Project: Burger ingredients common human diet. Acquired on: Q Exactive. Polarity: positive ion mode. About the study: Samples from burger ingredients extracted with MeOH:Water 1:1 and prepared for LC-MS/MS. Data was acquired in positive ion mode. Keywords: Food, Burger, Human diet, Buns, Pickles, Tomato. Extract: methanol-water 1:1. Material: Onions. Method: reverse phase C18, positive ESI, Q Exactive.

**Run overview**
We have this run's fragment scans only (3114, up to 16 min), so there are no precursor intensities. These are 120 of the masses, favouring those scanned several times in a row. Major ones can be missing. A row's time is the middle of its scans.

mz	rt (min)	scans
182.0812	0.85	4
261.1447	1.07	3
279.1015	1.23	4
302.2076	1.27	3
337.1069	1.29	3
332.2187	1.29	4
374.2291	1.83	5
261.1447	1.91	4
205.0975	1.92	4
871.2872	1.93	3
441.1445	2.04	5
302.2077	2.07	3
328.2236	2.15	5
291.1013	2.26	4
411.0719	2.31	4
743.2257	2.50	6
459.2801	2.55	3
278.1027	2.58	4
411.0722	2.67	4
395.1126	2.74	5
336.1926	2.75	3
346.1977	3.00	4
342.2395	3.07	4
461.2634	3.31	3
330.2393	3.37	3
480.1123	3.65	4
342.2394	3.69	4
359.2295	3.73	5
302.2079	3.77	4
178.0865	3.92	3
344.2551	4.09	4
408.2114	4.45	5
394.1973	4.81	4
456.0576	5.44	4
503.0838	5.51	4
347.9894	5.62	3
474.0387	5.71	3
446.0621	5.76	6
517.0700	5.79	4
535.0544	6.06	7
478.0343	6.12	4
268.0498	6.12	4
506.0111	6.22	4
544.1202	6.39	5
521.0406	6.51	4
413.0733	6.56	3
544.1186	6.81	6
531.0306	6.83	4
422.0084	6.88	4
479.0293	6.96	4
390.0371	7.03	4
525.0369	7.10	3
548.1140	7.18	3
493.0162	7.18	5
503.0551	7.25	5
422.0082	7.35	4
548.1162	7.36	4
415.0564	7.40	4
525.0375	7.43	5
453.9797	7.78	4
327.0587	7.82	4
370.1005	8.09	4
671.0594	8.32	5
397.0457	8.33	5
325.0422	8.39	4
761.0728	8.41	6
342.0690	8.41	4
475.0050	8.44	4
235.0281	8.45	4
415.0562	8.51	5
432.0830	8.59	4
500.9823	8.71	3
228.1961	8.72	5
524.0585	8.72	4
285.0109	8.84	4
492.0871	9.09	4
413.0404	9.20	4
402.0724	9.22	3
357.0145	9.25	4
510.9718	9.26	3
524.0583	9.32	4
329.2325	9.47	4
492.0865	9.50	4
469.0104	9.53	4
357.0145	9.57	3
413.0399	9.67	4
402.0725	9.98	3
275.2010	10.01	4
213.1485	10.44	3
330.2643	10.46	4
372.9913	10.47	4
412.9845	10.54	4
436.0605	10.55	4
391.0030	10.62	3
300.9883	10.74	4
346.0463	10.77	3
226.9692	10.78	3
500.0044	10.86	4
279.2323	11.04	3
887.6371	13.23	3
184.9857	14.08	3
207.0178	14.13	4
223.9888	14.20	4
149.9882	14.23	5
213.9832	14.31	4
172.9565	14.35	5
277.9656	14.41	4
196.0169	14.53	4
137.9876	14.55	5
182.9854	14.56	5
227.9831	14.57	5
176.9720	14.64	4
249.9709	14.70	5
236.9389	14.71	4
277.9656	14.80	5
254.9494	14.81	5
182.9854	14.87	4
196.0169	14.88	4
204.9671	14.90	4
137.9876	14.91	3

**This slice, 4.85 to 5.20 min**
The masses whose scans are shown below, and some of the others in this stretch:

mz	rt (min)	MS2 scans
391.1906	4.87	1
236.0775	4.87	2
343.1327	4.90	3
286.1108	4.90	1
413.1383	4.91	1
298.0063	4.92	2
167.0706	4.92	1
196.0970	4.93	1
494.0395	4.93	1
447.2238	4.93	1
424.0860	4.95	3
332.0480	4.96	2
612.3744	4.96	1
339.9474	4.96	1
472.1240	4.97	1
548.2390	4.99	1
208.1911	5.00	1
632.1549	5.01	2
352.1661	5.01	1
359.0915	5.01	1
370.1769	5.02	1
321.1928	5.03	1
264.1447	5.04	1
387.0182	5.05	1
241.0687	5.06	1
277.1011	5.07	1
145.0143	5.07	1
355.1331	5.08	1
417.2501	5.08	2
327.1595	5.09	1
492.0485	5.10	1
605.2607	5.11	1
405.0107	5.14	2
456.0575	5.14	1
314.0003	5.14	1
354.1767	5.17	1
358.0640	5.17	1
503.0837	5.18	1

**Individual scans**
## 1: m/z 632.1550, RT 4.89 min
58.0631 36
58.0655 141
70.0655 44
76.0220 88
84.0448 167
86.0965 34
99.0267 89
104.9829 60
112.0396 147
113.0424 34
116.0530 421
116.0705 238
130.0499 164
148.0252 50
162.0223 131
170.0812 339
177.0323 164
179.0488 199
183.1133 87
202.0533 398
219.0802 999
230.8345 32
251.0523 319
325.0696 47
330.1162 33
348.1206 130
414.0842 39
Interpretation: Small ions: 170.0812 C8H12NO3+, 130.0499 C5H8NO3+, 116.0705 C5H10NO2+, 112.0396 C5H6NO2+, 84.0448 C4H6NO+, 58.0655 C3H8N+. No confident formula. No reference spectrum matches.

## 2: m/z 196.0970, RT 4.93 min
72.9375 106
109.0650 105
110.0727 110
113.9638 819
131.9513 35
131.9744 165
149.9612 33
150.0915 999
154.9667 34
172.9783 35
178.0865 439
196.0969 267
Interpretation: Ion formula C10H14NO3+; adduct and structure open. Confidence 0.99.
Assigned peaks: 109.0650 C7H9O+ loss of C3H5NO2; 150.0915 C9H12NO+ loss of CH2O2; 178.0865 C10H12NO2+ loss of H2O; 196.0969 C10H14NO3+ precursor

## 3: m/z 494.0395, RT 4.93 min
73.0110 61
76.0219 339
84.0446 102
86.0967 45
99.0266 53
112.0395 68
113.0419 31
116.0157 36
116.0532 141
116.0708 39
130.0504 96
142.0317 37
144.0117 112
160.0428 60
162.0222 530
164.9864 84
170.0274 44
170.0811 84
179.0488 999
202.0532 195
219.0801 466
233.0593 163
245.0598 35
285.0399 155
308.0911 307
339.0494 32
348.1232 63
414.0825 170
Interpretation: Mass differences fit SO3 to 414.0825. Small ions: 170.0811 C8H12NO3+, 130.0504 C5H8NO3+, 112.0395 C5H6NO2+, 84.0446 C4H6NO+. Candidate ion formulas, none certain: C20H16NO12S+, score 0.26. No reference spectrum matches.

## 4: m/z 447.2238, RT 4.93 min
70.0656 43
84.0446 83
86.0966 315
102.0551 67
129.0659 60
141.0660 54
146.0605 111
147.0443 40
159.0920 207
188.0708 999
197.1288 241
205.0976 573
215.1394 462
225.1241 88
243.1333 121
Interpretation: Tentatively CCC(C)C(NC(=O)C(N)CCC(=O)O)C(=O)NC(Cc1c[nH]c2ccccc12)C(=O)O or a related isomer (C22H30N4O6, [M+H]+). Confidence 0.52. Class: Polypeptides.
Assigned peaks: 70.0656 C4H8N+; 84.0446 C4H6NO+; 86.0966 C5H12N+; 102.0551 C4H8NO2+; 129.0659 C5H9N2O2+; 141.0660 C6H9N2O2+; 146.0605 C9H8NO+; 147.0443 C9H7O2+; 159.0920 C10H11N2+; 188.0708 C11H10NO2+; 197.1288 C10H17N2O2+; 205.0976 C11H13N2O2+; 215.1394 C10H19N2O3+; 225.1241 C11H17N2O3+; 243.1333 C11H19N2O4+

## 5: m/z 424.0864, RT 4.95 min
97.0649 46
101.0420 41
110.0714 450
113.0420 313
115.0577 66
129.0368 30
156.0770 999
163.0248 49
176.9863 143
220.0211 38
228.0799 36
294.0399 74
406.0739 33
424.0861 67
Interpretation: Small ions: 156.0770 C6H10N3O2+, 110.0714 C5H8N3+. Candidate ion formulas, none certain: C20H20ClN3NaO2S+, score 0.24. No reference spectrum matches.

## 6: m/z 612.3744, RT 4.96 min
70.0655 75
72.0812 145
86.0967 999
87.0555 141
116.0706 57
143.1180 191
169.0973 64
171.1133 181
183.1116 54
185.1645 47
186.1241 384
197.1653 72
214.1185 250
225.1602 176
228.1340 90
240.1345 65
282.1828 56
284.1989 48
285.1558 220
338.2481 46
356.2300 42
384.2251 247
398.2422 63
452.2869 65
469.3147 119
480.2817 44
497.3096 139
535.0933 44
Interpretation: Small ions: 171.1133 C8H15N2O2+, 169.0973 C8H13N2O2+, 143.1180 C7H15N2O+, 116.0706 C5H10NO2+, 87.0555 C3H7N2O+, 86.0967 C5H12N+, 72.0812 C4H10N+, 70.0655 C4H8N+. Candidate ion formulas, none certain: C31H51N5NaO6+, score 0.09. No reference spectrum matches.

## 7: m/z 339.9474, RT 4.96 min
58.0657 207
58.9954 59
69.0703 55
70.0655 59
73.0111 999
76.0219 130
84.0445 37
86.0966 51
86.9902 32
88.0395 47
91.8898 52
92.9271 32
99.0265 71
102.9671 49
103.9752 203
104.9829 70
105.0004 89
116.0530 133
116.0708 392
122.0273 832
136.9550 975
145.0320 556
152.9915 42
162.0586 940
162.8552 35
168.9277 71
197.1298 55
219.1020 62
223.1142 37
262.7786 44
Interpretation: Small ions: 116.0708 C5H10NO2+, 86.0966 C5H12N+, 70.0655 C4H8N+, 69.0703 C5H9+, 58.0657 C3H8N+. No confident formula. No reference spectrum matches.

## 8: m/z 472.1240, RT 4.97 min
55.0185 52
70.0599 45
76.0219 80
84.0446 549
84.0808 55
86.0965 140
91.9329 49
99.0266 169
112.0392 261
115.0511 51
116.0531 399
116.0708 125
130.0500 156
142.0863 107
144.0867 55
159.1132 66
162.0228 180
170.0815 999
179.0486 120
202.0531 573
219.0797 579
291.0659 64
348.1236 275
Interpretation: Small ions: 170.0815 C8H12NO3+, 159.1132 C7H15N2O2+, 142.0863 C7H12NO2+, 130.0500 C5H8NO3+, 116.0708 C5H10NO2+, 112.0392 C5H6NO2+, 86.0965 C5H12N+, 84.0808 C5H10N+, 84.0446 C4H6NO+, 55.0185 C3H3O+. No confident formula. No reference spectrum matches.

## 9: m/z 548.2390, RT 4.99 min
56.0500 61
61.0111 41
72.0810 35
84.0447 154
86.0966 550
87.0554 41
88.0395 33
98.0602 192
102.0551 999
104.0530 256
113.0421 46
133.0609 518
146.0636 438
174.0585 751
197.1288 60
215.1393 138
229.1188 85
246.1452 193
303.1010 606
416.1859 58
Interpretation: Ion C22H38N5O9S+, likely [M+H]+ of C22H37N5O9S; structure open. Confidence 1.00. Class: Carboxylic acids and derivatives.
Assigned peaks: 56.0500 C3H6N+; 61.0111 C2H5S+; 84.0447 C4H6NO+; 86.0966 C5H12N+; 87.0554 C3H7N2O+; 98.0602 C5H8NO+; 102.0551 C4H8NO2+; 104.0530 C4H10NS+; 113.0421 C6H9S+; 133.0609 C4H9N2O3+; 146.0636 C6H12NOS+; 174.0585 C7H12NO2S+; 197.1288 C10H17N2O2+; 215.1393 C10H19N2O3+; 229.1188 C10H17N2O4+; 246.1452 C10H20N3O4+; 303.1010 C12H19N2O5S+; 416.1859 C18H30N3O6S+ loss of C4H8N2O3
Structure candidates for C22H37N5O9S [M+H]+, most likely first: 0.12 CSCCC(NC(C)=O)C(=O)NC(CCC(=O)O)C(=O)NC(CC(C)C)C(=O)NC(CC(N)=O)C(=O)O (in silico); 0.07 CCC(C)C(NC(=O)C(CCC(=O)O)NC(=O)C(CCSC)NC(C)=O)C(=O)NC(CC(N)=O)C(=O)O (in silico); 0.81 something else

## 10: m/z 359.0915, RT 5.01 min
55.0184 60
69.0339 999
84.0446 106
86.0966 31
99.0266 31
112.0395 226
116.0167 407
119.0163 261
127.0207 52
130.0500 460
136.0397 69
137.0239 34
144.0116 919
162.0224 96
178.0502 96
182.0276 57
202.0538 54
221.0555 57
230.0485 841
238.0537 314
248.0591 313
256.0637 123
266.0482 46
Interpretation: Mass differences fit C5H7NO3 to 230.0485. Candidate ion formulas, none certain: C14H19N2O7S+, score 0.86. If right, neutral C14H18N2O7S, [M+H]+. Assuming C14H19N2O7S+: fragment formulas: 266.0482 C12H12NO4S+, 256.0637 C11H14NO4S+, 248.0591 C9H14NO5S+, 238.0537 C11H12NO3S+, 230.0485 C9H12NO4S+, 221.0555 C10H9N2O4+, 202.0538 C8H12NO3S+, 182.0276 C8H8NO2S+, 178.0502 C9H8NO3+, 162.0224 C5H8NO3S+, 144.0116 C5H6NO2S+, 136.0397 C7H6NO2+, 130.0500 C5H8NO3+, 127.0207 C6H7OS+, 119.0163 C4H7O2S+, 116.0167 C4H6NOS+, 112.0395 C5H6NO2+, 84.0446 C4H6NO+, 69.0339 C4H5O+, 55.0184 C3H3O+. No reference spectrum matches.

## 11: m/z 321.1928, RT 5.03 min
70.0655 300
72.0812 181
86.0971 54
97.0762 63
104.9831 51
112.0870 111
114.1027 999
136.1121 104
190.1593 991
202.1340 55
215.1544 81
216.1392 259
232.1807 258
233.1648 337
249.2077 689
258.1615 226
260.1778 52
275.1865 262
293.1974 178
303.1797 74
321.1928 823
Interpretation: Best ion formula, uncertain: C16H25N4O3+. Confidence 0.59.
Assigned peaks: 70.0655 C4H8N+; 72.0812 C4H10N+; 86.0971 C5H12N+; 97.0762 C5H9N2+; 112.0870 C5H10N3+; 114.1027 C5H12N3+; 136.1121 C9H14N+ loss of C7H11N3O3; 190.1593 C13H20N+ loss of C3H5N3O3; 202.1340 C12H16N3+ loss of C4H9NO3; 215.1544 C14H19N2+ loss of C2H6N2O3; 216.1392 C14H18NO+ loss of C2H7N3O2; 232.1807 C14H22N3+ loss of C2H3NO3; 233.1648 C14H21N2O+ loss of C2H4N2O2; 249.2077 C14H25N4+ loss of C2O3; 275.1865 C15H23N4O+ loss of CH2O2; 293.1974 C15H25N4O2+ loss of CO; 321.1928 C16H25N4O3+ precursor

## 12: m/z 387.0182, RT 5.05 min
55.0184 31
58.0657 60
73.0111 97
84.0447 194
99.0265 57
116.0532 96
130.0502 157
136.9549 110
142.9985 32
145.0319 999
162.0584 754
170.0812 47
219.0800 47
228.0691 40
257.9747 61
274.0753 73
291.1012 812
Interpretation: Small ions: 130.0502 C5H8NO3+, 84.0447 C4H6NO+, 58.0657 C3H8N+. No confident formula. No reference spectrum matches.

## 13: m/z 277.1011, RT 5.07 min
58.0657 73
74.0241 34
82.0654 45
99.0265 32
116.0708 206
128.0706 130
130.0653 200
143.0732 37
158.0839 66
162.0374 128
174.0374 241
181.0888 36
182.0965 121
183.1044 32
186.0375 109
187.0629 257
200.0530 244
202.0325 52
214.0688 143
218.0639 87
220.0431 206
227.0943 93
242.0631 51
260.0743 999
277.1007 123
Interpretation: Ion C14H17N2O2S+, likely [M+H]+ of C14H16N2O2S; structure open. Confidence 0.94.
Assigned peaks: 58.0657 C3H8N+; 82.0654 C5H8N+ loss of C9H9NO2S; 116.0708 C5H10NO2+ loss of C9H7NS; 128.0706 C6H10NO2+ loss of C8H7NS; 130.0653 C9H8N+ loss of C5H9NO2S; 162.0374 C9H8NS+ loss of C5H9NO2; 174.0374 C10H8NS+ loss of C4H9NO2; 182.0965 C13H12N+ loss of CH5NO2S; 186.0375 C11H8NS+ loss of C3H9NO2; 187.0629 C11H9NO2+•; 200.0530 C12H10NS+ loss of C2H7NO2; 202.0325 C11H8NOS+ loss of C3H9NO; 214.0688 C13H12NS+ loss of CH5NO2; 218.0639 C12H12NOS+ loss of C2H5NO; 220.0431 C11H10NO2S+ loss of C3H7N; 242.0631 C14H12NOS+ loss of H2O + NH3; 260.0743 C14H14NO2S+ loss of NH3; 277.1007 C14H17N2O2S+ precursor

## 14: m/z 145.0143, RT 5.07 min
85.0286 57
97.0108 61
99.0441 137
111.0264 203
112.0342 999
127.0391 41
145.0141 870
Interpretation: Ion C6H9S2+, likely [M+H]+ of C6H8S2; structure open. Confidence 0.95.
Assigned peaks: 97.0108 C5H5S+ loss of CH4S; 111.0264 C6H7S+ loss of H2S; 145.0141 C6H9S2+ precursor

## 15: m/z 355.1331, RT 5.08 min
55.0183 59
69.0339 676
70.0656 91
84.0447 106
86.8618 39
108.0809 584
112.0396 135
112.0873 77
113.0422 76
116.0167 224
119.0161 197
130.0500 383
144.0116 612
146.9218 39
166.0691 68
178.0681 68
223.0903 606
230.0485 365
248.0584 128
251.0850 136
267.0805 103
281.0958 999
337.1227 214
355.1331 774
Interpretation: Ion C16H23N2O5S+, likely [M+H]+ of C16H22N2O5S; structure open. Confidence 0.72.
Assigned peaks: 55.0183 C3H3O+; 69.0339 C4H5O+; 70.0656 C4H8N+; 84.0447 C4H6NO+; 108.0809 C7H10N+; 112.0396 C5H6NO2+; 113.0422 C6H9S+; 116.0167 C4H6NOS+; 119.0161 C4H7O2S+; 130.0500 C5H8NO3+; 144.0116 C5H6NO2S+; 166.0691 C9H12NS+ loss of C7H11NO5; 178.0681 C10H12NS+ loss of C6H11NO5; 223.0903 C11H15N2OS+ loss of C5H8O4; 230.0485 C9H12NO4S+ loss of C7H11NO; 248.0584 C9H14NO5S+ loss of C7H9N; 251.0850 C12H15N2O2S+ loss of C4H8O3; 267.0805 C12H15N2O3S+ loss of C4H8O2; 281.0958 C13H17N2O3S+ loss of C3H6O2; 337.1227 C16H21N2O4S+ loss of H2O; 355.1331 C16H23N2O5S+ precursor

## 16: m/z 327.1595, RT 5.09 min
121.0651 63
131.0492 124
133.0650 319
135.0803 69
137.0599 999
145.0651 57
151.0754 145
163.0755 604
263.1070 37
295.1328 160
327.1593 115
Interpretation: Ion formula C20H23O4+; adduct and structure open. Confidence 1.00.
Assigned peaks: 121.0651 C8H9O+; 131.0492 C9H7O+ loss of C11H16O3; 133.0650 C9H9O+ loss of C11H14O3; 135.0803 C9H11O+ loss of C11H12O3; 137.0599 C8H9O2+ loss of C12H14O2; 145.0651 C10H9O+ loss of C10H14O3; 151.0754 C9H11O2+ loss of C11H12O2; 163.0755 C10H11O2+ loss of C10H12O2; 295.1328 C19H19O3+ loss of CH4O; 327.1593 C20H23O4+ precursor

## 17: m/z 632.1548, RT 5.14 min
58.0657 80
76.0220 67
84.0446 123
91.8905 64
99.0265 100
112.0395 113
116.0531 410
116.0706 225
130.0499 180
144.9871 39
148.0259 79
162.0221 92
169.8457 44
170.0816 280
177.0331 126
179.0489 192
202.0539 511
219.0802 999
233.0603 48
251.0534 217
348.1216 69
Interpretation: Small ions: 170.0816 C8H12NO3+, 130.0499 C5H8NO3+, 116.0706 C5H10NO2+, 112.0395 C5H6NO2+, 84.0446 C4H6NO+, 58.0657 C3H8N+. No confident formula. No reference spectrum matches.

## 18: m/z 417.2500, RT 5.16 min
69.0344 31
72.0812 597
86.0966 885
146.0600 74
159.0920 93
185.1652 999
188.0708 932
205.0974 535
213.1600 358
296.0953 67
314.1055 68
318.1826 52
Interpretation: Tentatively CCC(C)C(N)C(=O)NC(C(=O)NC(Cc1c[nH]c2ccccc12)C(=O)O)C(C)C or a related isomer (C22H32N4O4, [M+H]+). Confidence 0.53. Class: Polypeptides.
Assigned peaks: 72.0812 C4H10N+; 86.0966 C5H12N+; 146.0600 C9H8NO+; 159.0920 C10H11N2+; 185.1652 C10H21N2O+; 188.0708 C11H10NO2+; 205.0974 C11H13N2O2+; 213.1600 C11H21N2O2+; 318.1826 C17H24N3O3+ loss of C5H9NO

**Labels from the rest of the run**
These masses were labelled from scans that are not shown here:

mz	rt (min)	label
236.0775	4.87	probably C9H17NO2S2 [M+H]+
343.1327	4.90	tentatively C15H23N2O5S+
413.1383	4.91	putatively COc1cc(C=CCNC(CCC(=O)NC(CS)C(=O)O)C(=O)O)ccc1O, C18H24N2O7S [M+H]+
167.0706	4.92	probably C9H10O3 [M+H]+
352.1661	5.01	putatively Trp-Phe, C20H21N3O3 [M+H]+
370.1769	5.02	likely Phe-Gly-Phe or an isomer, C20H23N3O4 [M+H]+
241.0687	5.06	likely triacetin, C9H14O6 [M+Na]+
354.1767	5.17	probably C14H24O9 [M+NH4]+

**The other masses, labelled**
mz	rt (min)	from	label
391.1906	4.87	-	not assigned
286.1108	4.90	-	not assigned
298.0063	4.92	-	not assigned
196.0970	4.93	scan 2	C10H14NO3+
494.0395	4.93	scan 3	not assigned
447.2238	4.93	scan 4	tentatively CCC(C)C(NC(=O)C(N)CCC(=O)O)C(=O)NC(Cc1c[nH]c2ccccc12)C(=O)O or an isomer, C22H30N4O6 [M+H]+
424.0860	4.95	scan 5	not assigned
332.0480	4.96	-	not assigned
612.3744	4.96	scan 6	not assigned
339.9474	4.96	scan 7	not assigned
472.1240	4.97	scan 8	not assigned
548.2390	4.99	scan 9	probably C22H37N5O9S [M+H]+
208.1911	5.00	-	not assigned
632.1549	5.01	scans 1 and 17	not assigned
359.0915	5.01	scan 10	not assigned
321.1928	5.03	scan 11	tentatively C16H25N4O3+
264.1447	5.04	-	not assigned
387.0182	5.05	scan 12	not assigned
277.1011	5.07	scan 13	probably C14H16N2O2S [M+H]+
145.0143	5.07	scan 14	probably C6H8S2 [M+H]+
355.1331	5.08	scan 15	probably C16H22N2O5S [M+H]+
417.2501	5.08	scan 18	tentatively CCC(C)C(N)C(=O)NC(C(=O)NC(Cc1c[nH]c2ccccc12)C(=O)O)C(C)C or an isomer, C22H32N4O4 [M+H]+
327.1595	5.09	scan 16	C20H23O4+
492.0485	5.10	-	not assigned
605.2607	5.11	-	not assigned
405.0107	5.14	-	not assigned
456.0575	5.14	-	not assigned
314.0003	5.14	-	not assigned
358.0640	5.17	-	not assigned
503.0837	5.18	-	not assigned